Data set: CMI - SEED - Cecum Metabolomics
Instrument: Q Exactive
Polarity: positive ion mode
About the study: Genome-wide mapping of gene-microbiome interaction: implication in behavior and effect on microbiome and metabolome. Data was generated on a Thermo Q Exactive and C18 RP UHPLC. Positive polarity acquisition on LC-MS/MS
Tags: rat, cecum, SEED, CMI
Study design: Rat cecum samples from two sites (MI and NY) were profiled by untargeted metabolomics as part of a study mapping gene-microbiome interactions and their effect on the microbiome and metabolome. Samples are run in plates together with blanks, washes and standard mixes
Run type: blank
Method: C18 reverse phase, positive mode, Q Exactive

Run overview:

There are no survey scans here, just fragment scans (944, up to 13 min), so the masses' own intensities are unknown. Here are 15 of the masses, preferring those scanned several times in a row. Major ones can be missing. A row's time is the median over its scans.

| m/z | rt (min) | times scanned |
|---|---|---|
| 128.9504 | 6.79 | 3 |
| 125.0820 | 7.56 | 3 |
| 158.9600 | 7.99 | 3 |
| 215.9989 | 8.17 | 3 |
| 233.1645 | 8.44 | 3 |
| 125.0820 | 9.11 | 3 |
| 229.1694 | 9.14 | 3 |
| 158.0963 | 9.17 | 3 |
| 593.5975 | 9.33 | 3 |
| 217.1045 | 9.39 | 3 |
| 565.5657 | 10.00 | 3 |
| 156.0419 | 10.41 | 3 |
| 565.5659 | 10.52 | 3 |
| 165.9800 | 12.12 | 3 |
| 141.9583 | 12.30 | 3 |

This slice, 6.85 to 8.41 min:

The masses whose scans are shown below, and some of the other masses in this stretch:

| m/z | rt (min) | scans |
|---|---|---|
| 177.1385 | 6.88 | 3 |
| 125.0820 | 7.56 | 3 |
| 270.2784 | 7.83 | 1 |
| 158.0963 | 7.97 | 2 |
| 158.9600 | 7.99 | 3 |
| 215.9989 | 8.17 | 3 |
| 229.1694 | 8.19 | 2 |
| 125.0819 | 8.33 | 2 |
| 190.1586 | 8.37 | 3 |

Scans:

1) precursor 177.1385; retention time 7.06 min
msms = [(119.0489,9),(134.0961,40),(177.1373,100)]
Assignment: C11H17N2+; most likely C11H16N2 as [M+H]+. No structure assigned.
Peak formulas, by exact mass:
  134.0961: C9H12N+
  177.1373: C11H17N2+ (precursor)

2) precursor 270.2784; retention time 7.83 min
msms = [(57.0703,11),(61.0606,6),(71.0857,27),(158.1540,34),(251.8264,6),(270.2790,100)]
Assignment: C17H36NO+; most likely C17H35NO as [M+H]+. No structure assigned.
Peak formulas, by exact mass:
  57.0703: C4H9+
  71.0857: C5H11+
  158.1540: C9H20NO+
  270.2790: C17H36NO+ (precursor)
Candidates for C17H35NO [M+H]+, with the chance of each:
  N,N-bis(2-ethylhexyl)formamide, CCCCC(CC)CN(C=O)CC(CC)CCCC: 0.28
  N,N-dioctylformamide, CCCCCCCCN(C=O)CCCCCCCC: 0.06
  N-octylnonanamide, CCCCCCCCNC(=O)CCCCCCCC: 0.04
  none of these: 0.62

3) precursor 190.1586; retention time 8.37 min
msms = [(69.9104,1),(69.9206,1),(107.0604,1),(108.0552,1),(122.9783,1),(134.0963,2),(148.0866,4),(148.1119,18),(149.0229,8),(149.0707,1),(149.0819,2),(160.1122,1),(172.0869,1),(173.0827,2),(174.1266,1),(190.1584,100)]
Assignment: Composition C13H20N+; not identified further.
Peak formulas, by exact mass:
  134.0963: C9H12N+
  148.1119: C10H14N+
  160.1122: C11H14N+
  190.1584: C13H20N+ (precursor)

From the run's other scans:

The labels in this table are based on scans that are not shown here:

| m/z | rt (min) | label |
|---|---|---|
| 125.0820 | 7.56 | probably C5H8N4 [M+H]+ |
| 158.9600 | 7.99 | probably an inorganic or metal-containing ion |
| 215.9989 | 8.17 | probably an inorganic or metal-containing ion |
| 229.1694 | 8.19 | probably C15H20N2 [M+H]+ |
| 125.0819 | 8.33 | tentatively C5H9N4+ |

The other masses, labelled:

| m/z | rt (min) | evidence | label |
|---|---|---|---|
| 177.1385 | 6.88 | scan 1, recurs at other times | probably C11H16N2 [M+H]+ (perhaps background, or a peak's tail) |
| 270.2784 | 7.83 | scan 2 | probably C17H35NO [M+H]+ |
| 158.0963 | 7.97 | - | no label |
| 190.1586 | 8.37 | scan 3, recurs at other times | C13H20N+ (perhaps background, or a peak's tail) |